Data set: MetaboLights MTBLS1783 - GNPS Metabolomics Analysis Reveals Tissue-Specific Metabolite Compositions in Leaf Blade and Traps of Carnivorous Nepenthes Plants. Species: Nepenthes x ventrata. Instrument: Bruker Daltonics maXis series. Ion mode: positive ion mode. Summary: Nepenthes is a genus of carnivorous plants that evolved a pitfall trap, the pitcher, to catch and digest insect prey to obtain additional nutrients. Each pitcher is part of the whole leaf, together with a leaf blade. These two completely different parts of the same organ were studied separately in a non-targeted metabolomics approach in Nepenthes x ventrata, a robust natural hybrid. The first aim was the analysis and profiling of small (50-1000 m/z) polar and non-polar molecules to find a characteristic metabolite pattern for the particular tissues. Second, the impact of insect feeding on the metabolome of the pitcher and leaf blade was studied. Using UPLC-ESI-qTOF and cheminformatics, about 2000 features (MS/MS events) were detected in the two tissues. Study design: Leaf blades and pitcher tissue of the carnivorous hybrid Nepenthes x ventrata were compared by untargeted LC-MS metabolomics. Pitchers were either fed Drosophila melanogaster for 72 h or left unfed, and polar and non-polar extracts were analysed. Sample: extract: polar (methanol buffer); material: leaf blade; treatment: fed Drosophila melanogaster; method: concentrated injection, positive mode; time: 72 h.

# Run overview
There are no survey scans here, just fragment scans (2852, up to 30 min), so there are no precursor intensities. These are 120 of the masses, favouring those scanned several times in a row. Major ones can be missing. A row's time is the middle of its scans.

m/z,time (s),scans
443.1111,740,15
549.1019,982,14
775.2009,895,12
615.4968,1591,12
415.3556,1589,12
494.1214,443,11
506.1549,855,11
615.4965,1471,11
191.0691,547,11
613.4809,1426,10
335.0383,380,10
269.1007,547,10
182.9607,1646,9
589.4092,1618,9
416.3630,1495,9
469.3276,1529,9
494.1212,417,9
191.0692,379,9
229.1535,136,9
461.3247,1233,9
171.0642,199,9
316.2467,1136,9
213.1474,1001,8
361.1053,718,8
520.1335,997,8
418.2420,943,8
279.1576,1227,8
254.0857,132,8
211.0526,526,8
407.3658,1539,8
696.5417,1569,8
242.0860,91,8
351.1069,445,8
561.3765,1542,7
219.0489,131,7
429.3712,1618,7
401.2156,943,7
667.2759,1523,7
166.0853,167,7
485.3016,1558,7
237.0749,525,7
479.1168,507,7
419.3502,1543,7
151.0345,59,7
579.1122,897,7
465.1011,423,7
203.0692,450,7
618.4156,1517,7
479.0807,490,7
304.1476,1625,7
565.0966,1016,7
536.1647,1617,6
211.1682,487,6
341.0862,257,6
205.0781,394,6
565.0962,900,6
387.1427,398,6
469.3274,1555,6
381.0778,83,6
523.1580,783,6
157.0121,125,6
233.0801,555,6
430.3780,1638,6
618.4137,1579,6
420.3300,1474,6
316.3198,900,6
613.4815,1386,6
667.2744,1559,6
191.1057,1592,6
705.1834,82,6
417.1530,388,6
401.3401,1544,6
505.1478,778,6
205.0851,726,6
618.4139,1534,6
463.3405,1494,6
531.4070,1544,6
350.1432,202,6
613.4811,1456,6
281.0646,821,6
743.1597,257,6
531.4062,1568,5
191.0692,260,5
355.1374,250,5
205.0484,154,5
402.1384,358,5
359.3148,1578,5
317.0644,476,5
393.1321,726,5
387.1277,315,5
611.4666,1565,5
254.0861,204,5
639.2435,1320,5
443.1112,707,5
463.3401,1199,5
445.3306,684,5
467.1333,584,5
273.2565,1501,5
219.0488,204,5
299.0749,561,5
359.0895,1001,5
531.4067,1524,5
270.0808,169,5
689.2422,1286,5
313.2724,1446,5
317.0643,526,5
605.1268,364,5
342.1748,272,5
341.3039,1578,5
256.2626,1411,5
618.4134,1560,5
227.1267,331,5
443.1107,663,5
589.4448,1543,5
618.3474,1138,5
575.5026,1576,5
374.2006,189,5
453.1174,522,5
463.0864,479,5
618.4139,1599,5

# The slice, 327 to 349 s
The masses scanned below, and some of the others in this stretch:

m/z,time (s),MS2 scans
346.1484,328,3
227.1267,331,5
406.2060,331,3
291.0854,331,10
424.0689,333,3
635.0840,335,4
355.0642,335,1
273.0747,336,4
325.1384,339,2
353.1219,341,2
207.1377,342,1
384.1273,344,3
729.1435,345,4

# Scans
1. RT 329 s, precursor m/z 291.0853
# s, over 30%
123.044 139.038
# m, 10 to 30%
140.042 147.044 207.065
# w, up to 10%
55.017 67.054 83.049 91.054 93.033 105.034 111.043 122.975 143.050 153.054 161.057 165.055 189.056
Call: Level 2: epicatechin | C15H14O6 | [M+H]+ | Oc1cc(O)c2c(c1)OC(c1ccc(O)c(O)c1)C(O)C2 Ambiguous: 3`,4,4`,5,7-Pentahydroxyflavan (Oc1cc(O)c2c(c1)OC(c1ccc(O)c(O)c1)CC2O) fits too.
Peak formulas, by exact mass: 55.017: C3H3O+; 67.054: C5H7+; 83.049: C5H7O+; 91.054: C7H7+; 93.033: C6H5O+ (loss of C9H10O5); 111.043: C6H7O2+ (loss of C9H8O4); 123.044: C7H7O2+ (loss of C8H8O4); 139.038: C7H7O3+ (loss of C8H8O3); 147.044: C9H7O2+ (loss of C6H8O4); 153.054: C8H9O3+ (loss of C7H6O3); 165.055: C9H9O3+ (loss of C6H6O3); 207.065: C11H11O4+ (loss of C4H4O2)

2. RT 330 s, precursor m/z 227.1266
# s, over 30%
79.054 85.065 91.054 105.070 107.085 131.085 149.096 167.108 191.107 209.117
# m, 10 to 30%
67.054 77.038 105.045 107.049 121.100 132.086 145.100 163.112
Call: Composition C12H19O4+; not identified further. Estimated probability 1.00.
Peak formulas, by exact mass: 67.054: C5H7+ (loss of C7H12O4); 77.038: C6H5+ (loss of C6H14O4); 79.054: C6H7+ (loss of C6H12O4); 85.065: C5H9O+ (loss of C7H10O3); 91.054: C7H7+ (loss of C5H12O4); 105.070: C8H9+ (loss of C4H10O4); 107.049: C7H7O+ (loss of C5H12O3); 107.085: C8H11+ (loss of C4H8O4); 121.100: C9H13+ (loss of C3H6O4); 131.085: C10H11+; 149.096: C10H13O+ (loss of C2H6O3); 163.112: C11H15O+ (loss of CH2O2 + H2O); 191.107: C12H15O2+ (loss of 2 H2O); 209.117: C12H17O3+ (loss of H2O)

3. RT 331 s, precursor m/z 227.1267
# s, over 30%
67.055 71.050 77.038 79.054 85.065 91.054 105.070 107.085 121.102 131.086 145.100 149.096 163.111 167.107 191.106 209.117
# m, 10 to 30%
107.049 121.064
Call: [M+H]+ of C12H18O4. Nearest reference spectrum 12-hydroxyjasmonic acid, O=C(O)CC1CCC(=O)C1CC=CCCO; the fit is partial, so an isomer is as likely.
Peak formulas, by exact mass: 77.038: C6H5+ (loss of C6H14O4); 79.054: C6H7+ (loss of C6H12O4); 85.065: C5H9O+ (loss of C7H10O3); 91.054: C7H7+ (loss of C5H12O4); 105.070: C8H9+ (loss of C4H10O4); 107.049: C7H7O+ (loss of C5H12O3); 107.085: C8H11+ (loss of C4H8O4); 121.064: C8H9O+ (loss of C4H10O3); 121.102: C9H13+ (loss of C3H6O4); 131.086: C10H11+; 145.100: C11H13+; 149.096: C10H13O+ (loss of C2H6O3); 163.111: C11H15O+ (loss of CH2O2 + H2O); 167.107: C10H15O2+ (loss of C2H4O2); 191.106: C12H15O2+ (loss of 2 H2O); 209.117: C12H17O3+ (loss of H2O)

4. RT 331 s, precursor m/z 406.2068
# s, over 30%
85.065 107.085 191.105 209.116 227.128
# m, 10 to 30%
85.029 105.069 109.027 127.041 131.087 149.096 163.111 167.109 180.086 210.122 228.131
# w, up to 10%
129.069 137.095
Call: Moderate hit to 12:4+3O fatty acyl hexoside, O=C(O)CC1CCC(=O)C1CC=CCCOC1OC(CO)C(O)C(O)C1O; C18H28O9 as [M+NH4]+. The formula is firmer than the structure.
Peak formulas, by exact mass: 85.029: C4H5O2+; 85.065: C5H9O+; 105.069: C8H9+; 107.085: C8H11+; 129.069: C10H9+; 137.095: C9H13O+; 149.096: C10H13O+; 163.111: C11H15O+; 209.116: C12H17O3+ (loss of C6H15NO6); 227.128: C12H19O4+ (loss of C6H13NO5)

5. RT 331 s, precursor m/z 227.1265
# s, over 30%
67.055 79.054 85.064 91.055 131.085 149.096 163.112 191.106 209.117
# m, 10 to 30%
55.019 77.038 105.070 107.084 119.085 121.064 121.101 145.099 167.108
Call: Composition C12H19O4+; not identified further. Estimated probability 1.00.
Peak formulas, by exact mass: 55.019: C3H3O+ (loss of C9H16O3); 67.055: C5H7+ (loss of C7H12O4); 77.038: C6H5+ (loss of C6H14O4); 79.054: C6H7+ (loss of C6H12O4); 85.064: C5H9O+ (loss of C7H10O3); 91.055: C7H7+ (loss of C5H12O4); 105.070: C8H9+ (loss of C4H10O4); 119.085: C9H11+ (loss of C3H8O4); 121.064: C8H9O+ (loss of C4H10O3); 121.101: C9H13+ (loss of C3H6O4); 131.085: C10H11+; 149.096: C10H13O+ (loss of C2H6O3); 163.112: C11H15O+ (loss of CH2O2 + H2O); 191.106: C12H15O2+ (loss of 2 H2O); 209.117: C12H17O3+ (loss of H2O)

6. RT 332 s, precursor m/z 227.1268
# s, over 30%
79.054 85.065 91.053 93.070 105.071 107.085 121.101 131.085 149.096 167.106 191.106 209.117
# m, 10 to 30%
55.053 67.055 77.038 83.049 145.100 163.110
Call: Composition C12H19O4+; not identified further. Estimated probability 1.00.
Peak formulas, by exact mass: 67.055: C5H7+ (loss of C7H12O4); 77.038: C6H5+ (loss of C6H14O4); 79.054: C6H7+ (loss of C6H12O4); 83.049: C5H7O+ (loss of C7H12O3); 85.065: C5H9O+ (loss of C7H10O3); 91.053: C7H7+ (loss of C5H12O4); 93.070: C7H9+ (loss of C5H10O4); 107.085: C8H11+ (loss of C4H8O4); 121.101: C9H13+ (loss of C3H6O4); 131.085: C10H11+; 145.100: C11H13+; 149.096: C10H13O+ (loss of C2H6O3); 167.106: C10H15O2+ (loss of C2H4O2); 191.106: C12H15O2+ (loss of 2 H2O); 209.117: C12H17O3+ (loss of H2O)

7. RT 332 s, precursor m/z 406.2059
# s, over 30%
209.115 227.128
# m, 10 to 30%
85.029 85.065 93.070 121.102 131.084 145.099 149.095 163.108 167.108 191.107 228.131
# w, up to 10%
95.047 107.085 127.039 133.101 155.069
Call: Tentative: 12:4+3O fatty acyl hexoside (C18H28O9, [M+NH4]+), O=C(O)CC1CCC(=O)C1CC=CCCOC1OC(CO)C(O)C(O)C1O, or a close isomer.
Peak formulas, by exact mass: 85.029: C4H5O2+; 85.065: C5H9O+; 93.070: C7H9+; 107.085: C8H11+; 121.102: C9H13+; 149.095: C10H13O+; 191.107: C12H15O2+; 209.115: C12H17O3+ (loss of C6H15NO6); 227.128: C12H19O4+ (loss of C6H13NO5)

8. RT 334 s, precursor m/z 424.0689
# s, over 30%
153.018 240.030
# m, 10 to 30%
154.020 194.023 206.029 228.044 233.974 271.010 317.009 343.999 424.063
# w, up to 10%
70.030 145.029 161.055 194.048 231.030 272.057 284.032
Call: Ion C18H18NO9S+, likely [M+H]+ of C18H17NO9S; structure open. This scan alone may not settle the call. Estimated probability 0.83.
Peak formulas, by exact mass: 145.029: C9H5O2+; 153.018: C7H5O4+; 194.048: C6H12NO4S+; 206.029: C6H8NO7+; 231.030: C12H7O5+ (loss of C6H11NO4S); 271.010: C7H11O9S+ (loss of C11H7N); 272.057: C11H14NO5S+ (loss of C7H4O4); 317.009: C15H9O6S+ (loss of C3H9NO3)

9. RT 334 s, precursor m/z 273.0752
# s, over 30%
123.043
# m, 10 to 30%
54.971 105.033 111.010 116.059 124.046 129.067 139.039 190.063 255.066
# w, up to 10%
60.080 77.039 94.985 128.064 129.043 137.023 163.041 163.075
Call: Ion formula probably C15H13O5+. This scan alone may not settle the call. Estimated probability 0.88.
Peak formulas, by exact mass: 77.039: C6H5+ (loss of C9H8O5); 105.033: C7H5O+ (loss of C8H8O4); 123.043: C7H7O2+ (loss of C8H6O3); 137.023: C7H5O3+ (loss of C8H8O2); 139.039: C7H7O3+ (loss of C8H6O2); 190.063: C11H10O3+•; 255.066: C15H11O4+ (loss of H2O)

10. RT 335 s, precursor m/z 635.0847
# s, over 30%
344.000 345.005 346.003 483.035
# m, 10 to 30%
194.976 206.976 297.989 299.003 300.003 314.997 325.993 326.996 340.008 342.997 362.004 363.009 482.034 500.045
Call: Ion formula probably C27H23O18+. Estimated probability 0.50.
Peak formulas, by exact mass: 206.976: C5H3O9+; 299.003: C11H7O10+; 314.997: C11H7O11+; 326.996: C12H7O11+; 344.000: C12H8O12+•; 482.034: C19H14O15+•; 500.045: C19H16O16+•

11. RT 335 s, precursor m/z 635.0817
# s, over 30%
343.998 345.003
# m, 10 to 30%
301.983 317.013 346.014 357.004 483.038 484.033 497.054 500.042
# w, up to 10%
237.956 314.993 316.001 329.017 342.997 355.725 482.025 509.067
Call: Tentative formulas, best first: C25H24NaO18+ 0.18.

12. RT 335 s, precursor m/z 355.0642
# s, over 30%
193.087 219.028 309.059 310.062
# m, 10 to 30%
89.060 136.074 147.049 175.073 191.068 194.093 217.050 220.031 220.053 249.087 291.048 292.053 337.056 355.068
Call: Neutral losses: H2O to 337.056, CH2O2 to 309.059, CH2O2 + H2O to 291.048. Tentative formulas, best first: C12H17N2NaO7P+ 0.54. Top candidate: [M+Na]+ of C12H17N2O7P. Assuming C12H17N2NaO7P+: assigned ions: 337.056 C12H15N2NaO6P+, 309.059 C11H15N2NaO5P+, 249.087 C12H13N2O4+, 191.068 C9H12NaO3+, 175.073 C9H12NaO2+, 136.074 C6H11NNaO+, 89.060 C4H9O2+.

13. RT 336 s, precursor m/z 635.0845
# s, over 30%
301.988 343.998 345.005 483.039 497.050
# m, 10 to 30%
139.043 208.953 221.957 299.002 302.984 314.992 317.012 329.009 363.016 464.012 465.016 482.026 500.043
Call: Ion formula probably C27H23O18+. Estimated probability 0.69.
Peak formulas, by exact mass: 299.002: C11H7O10+; 301.988: C10H6O11+•; 317.012: C11H9O11+; 343.998: C12H8O12+•; 465.016: C15H13O17+ (loss of C12H10O); 483.039: C19H15O15+ (loss of C8H8O3); 500.043: C19H16O16+•

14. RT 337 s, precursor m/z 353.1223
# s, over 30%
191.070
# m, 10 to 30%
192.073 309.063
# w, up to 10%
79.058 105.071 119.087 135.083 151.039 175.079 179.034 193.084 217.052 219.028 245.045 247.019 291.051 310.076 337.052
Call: Ion formula probably C18H17N4O4+. Estimated probability 0.61.
Peak formulas, by exact mass: 105.071: C8H9+; 151.039: C8H7O3+; 191.070: C11H11O3+ (loss of C7H6N4O); 309.063: C15H9N4O4+ (loss of C3H8)

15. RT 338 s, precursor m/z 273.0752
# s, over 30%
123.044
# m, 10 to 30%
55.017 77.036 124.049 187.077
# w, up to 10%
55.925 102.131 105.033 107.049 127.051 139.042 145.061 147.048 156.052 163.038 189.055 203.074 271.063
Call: Ion formula probably C15H13O5+. Estimated probability 0.64.
Peak formulas, by exact mass: 105.033: C7H5O+ (loss of C8H8O4); 107.049: C7H7O+ (loss of C8H6O4); 123.044: C7H7O2+ (loss of C8H6O3); 163.038: C9H7O3+ (loss of C6H6O2); 189.055: C11H9O3+ (loss of C4H4O2)

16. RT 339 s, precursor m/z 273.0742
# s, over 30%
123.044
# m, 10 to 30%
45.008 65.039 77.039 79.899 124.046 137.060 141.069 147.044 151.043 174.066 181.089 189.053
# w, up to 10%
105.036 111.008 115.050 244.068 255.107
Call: Ion C15H13O5+, likely [M+H]+ of C15H12O5; structure open. Estimated probability 0.79.
Peak formulas, by exact mass: 65.039: C5H5+; 77.039: C6H5+ (loss of C9H8O5); 111.008: C5H3O3+ (loss of C10H10O2); 123.044: C7H7O2+ (loss of C8H6O3); 137.060: C8H9O2+ (loss of C7H4O3); 141.069: C11H9+ (loss of C4H4O5); 147.044: C9H7O2+ (loss of C6H6O3); 174.066: C11H10O2+•

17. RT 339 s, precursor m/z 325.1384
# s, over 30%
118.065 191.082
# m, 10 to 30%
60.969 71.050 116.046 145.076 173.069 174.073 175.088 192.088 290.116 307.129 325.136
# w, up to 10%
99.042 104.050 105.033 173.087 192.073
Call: Likely Quinoxalinedione + 2Methyl +, Cc1cc2[nH]c(=O)c(=O)n(CC(O)C(O)C(O)CO)c2cc1C (C15H20N2O6, [M+H]+). Estimated probability 0.75.
Peak formulas, by exact mass: 104.050: C7H6N+; 105.033: C7H5O+; 118.065: C8H8N+; 145.076: C9H9N2+ (loss of C6H12O6); 173.069: C10H9N2O+ (loss of C5H12O5); 191.082: C10H11N2O2+ (piece *n1c(=O)c(=O)[nH]c2cc(C)c(C)cc21); 307.129: C15H19N2O5+ (loss of H2O); 325.136: C15H21N2O6+ precursor
Chance of each structure for C15H20N2O6 [M+H]+: Quinoxalinedione + 2Methyl +, Cc1cc2[nH]c(=O)c(=O)n(CC(O)C(O)C(O)CO)c2cc1C, p=0.75; not listed, p=0.25

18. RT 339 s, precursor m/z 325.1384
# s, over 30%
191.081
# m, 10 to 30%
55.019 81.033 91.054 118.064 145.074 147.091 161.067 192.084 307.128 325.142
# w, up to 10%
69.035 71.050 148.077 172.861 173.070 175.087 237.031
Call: Likely Quinoxalinedione + 2Methyl +, Cc1cc2[nH]c(=O)c(=O)n(CC(O)C(O)C(O)CO)c2cc1C (C15H20N2O6, [M+H]+). Estimated probability 0.75.
Peak formulas, by exact mass: 81.033: C5H5O+; 91.054: C7H7+; 118.064: C8H8N+; 147.091: C9H11N2+ (loss of C6H10O6); 173.070: C10H9N2O+ (loss of C5H12O5); 175.087: C10H11N2O+ (loss of C5H10O5); 191.081: C10H11N2O2+ (piece *n1c(=O)c(=O)[nH]c2cc(C)c(C)cc21); 307.128: C15H19N2O5+ (loss of H2O); 325.142: C15H21N2O6+ precursor
Chance of each structure for C15H20N2O6 [M+H]+: Quinoxalinedione + 2Methyl +, Cc1cc2[nH]c(=O)c(=O)n(CC(O)C(O)C(O)CO)c2cc1C, p=0.75; Cc1cc2[nH]c(=O)c(=O)n(C(O)C(O)C(O)CCO)c2cc1C (in silico), p=0.03; not listed, p=0.22

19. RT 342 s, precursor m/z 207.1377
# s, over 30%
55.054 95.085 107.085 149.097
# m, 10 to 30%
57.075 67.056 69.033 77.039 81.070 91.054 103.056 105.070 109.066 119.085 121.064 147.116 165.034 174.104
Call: Ion C13H19O2+, likely [M+H]+ of C13H18O2; structure open. Estimated probability 0.77.
Peak formulas, by exact mass: 55.054: C4H7+ (loss of C9H12O2); 69.033: C4H5O+ (loss of C9H14O); 77.039: C6H5+ (loss of C7H14O2); 81.070: C6H9+ (loss of C7H10O2); 91.054: C7H7+ (loss of C6H12O2); 95.085: C7H11+ (loss of C6H8O2); 105.070: C8H9+ (loss of C5H10O2); 107.085: C8H11+ (loss of C5H8O2); 119.085: C9H11+ (loss of C4H8O2); 121.064: C8H9O+ (loss of C5H10O); 147.116: C11H15+ (loss of C2H4O2); 174.104: C12H14O+•

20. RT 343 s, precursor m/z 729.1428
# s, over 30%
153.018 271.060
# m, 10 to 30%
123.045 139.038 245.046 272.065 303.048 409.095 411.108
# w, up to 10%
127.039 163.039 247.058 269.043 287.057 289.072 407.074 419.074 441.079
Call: Ion C37H29O16+, likely [M+H]+ of C37H28O16; structure open. Estimated probability 0.77.
Peak formulas, by exact mass: 127.039: C6H7O3+; 139.038: C7H7O3+; 153.018: C7H5O4+; 163.039: C9H7O3+; 247.058: C13H11O5+; 269.043: C15H9O5+; 271.060: C15H11O5+; 289.072: C15H13O6+; 303.048: C15H11O7+; 407.074: C22H15O8+; 411.108: C22H19O8+; 419.074: C23H15O8+; 441.079: C22H17O10+

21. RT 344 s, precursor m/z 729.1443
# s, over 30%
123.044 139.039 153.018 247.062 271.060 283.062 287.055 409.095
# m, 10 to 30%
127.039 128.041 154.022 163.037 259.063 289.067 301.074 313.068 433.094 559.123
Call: Ion C37H29O16+, likely [M+H]+ of C37H28O16; structure open. Estimated probability 0.77.
Peak formulas, by exact mass: 123.044: C7H7O2+; 127.039: C6H7O3+; 139.039: C7H7O3+; 153.018: C7H5O4+; 271.060: C15H11O5+; 287.055: C15H11O6+; 313.068: C17H13O6+; 559.123: C30H23O11+ (loss of C7H6O5)

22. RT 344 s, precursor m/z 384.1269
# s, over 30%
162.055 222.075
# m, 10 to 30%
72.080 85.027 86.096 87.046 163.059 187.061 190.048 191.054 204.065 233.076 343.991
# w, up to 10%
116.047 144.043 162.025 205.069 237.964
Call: Ion formula probably C17H22NO9+. Estimated probability 0.81.
Peak formulas, by exact mass: 72.080: C4H10N+; 86.096: C5H12N+; 162.055: C9H8NO2+; 187.061: C11H9NO2+•; 191.054: C7H11O6+ (loss of C10H11NO3); 204.065: C11H10NO3+ (loss of C6H12O6); 205.069: C8H13O6+ (loss of C9H9NO3); 222.075: C11H12NO4+ (loss of C6H10O5)
Chance of each structure for C17H21NO9 [M+H]+: C=CC1C(OC2OC(CO)C(O)C(O)C2O)OC=C2C(=O)OC(C#N)CC21, p=0.07; COC(=O)C1COC(c2ccccc2OC2OC(CO)C(O)C(O)C2O)=N1 (in silico), p=0.03; not listed, p=0.90

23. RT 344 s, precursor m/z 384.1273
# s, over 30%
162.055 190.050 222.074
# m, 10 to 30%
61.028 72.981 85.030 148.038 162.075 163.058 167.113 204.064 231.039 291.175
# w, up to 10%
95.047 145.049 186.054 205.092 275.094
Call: Ion formula probably C17H22NO9+. Estimated probability 0.80.
Peak formulas, by exact mass: 61.028: C2H5O2+; 145.049: C6H9O4+; 148.038: C8H6NO2+; 162.055: C9H8NO2+; 162.075: C6H12NO4+; 186.054: C11H8NO2+ (loss of C6H14O7); 190.050: C10H8NO3+ (loss of C7H14O6); 204.064: C11H10NO3+ (loss of C6H12O6); 222.074: C11H12NO4+ (loss of C6H10O5)

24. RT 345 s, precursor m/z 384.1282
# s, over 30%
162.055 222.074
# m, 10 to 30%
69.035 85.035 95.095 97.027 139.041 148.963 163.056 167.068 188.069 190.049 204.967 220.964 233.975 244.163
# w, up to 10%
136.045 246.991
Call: Composition C17H22NO9+; not identified further. This scan alone may not settle the call. Estimated probability 0.91.
Peak formulas, by exact mass: 97.027: C5H5O2+; 162.055: C9H8NO2+; 188.069: C11H10NO2+ (loss of C6H12O7); 190.049: C10H8NO3+ (loss of C7H14O6)

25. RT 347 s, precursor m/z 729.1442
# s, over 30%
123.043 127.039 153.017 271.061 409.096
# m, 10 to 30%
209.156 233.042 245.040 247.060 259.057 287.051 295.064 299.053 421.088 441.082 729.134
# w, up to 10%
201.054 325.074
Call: Ion C37H29O16+, likely [M+H]+ of C37H28O16; structure open. This scan alone may not settle the call. Estimated probability 0.74.
Peak formulas, by exact mass: 123.043: C7H7O2+; 127.039: C6H7O3+; 153.017: C7H5O4+; 201.054: C12H9O3+; 247.060: C13H11O5+; 271.061: C15H11O5+; 295.064: C10H15O10+; 299.053: C16H11O6+; 441.082: C22H17O10+

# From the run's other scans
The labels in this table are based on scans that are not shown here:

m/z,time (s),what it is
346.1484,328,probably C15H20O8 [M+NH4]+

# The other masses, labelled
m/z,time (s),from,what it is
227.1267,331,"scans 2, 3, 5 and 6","tentatively 12-hydroxyjasmonic acid or an isomer, C12H18O4 [M+H]+"
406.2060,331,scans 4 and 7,"tentatively 12:4+3O fatty acyl hexoside or an isomer, C18H28O9 [M+NH4]+"
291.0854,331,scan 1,"putatively epicatechin or an isomer, C15H14O6 [M+H]+"
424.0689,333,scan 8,probably C18H17NO9S [M+H]+
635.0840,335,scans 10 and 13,tentatively C27H23O18+
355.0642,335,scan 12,unknown
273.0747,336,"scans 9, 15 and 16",probably C15H12O5 [M+H]+
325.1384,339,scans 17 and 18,"likely Quinoxalinedione + 2Methyl +, C15H20N2O6 [M+H]+"
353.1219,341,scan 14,tentatively C18H17N4O4+
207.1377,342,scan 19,probably C13H18O2 [M+H]+
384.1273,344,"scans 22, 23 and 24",tentatively C17H22NO9+
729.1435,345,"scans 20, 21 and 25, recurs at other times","probably C37H28O16 [M+H]+ (perhaps background, or a peak's tail)"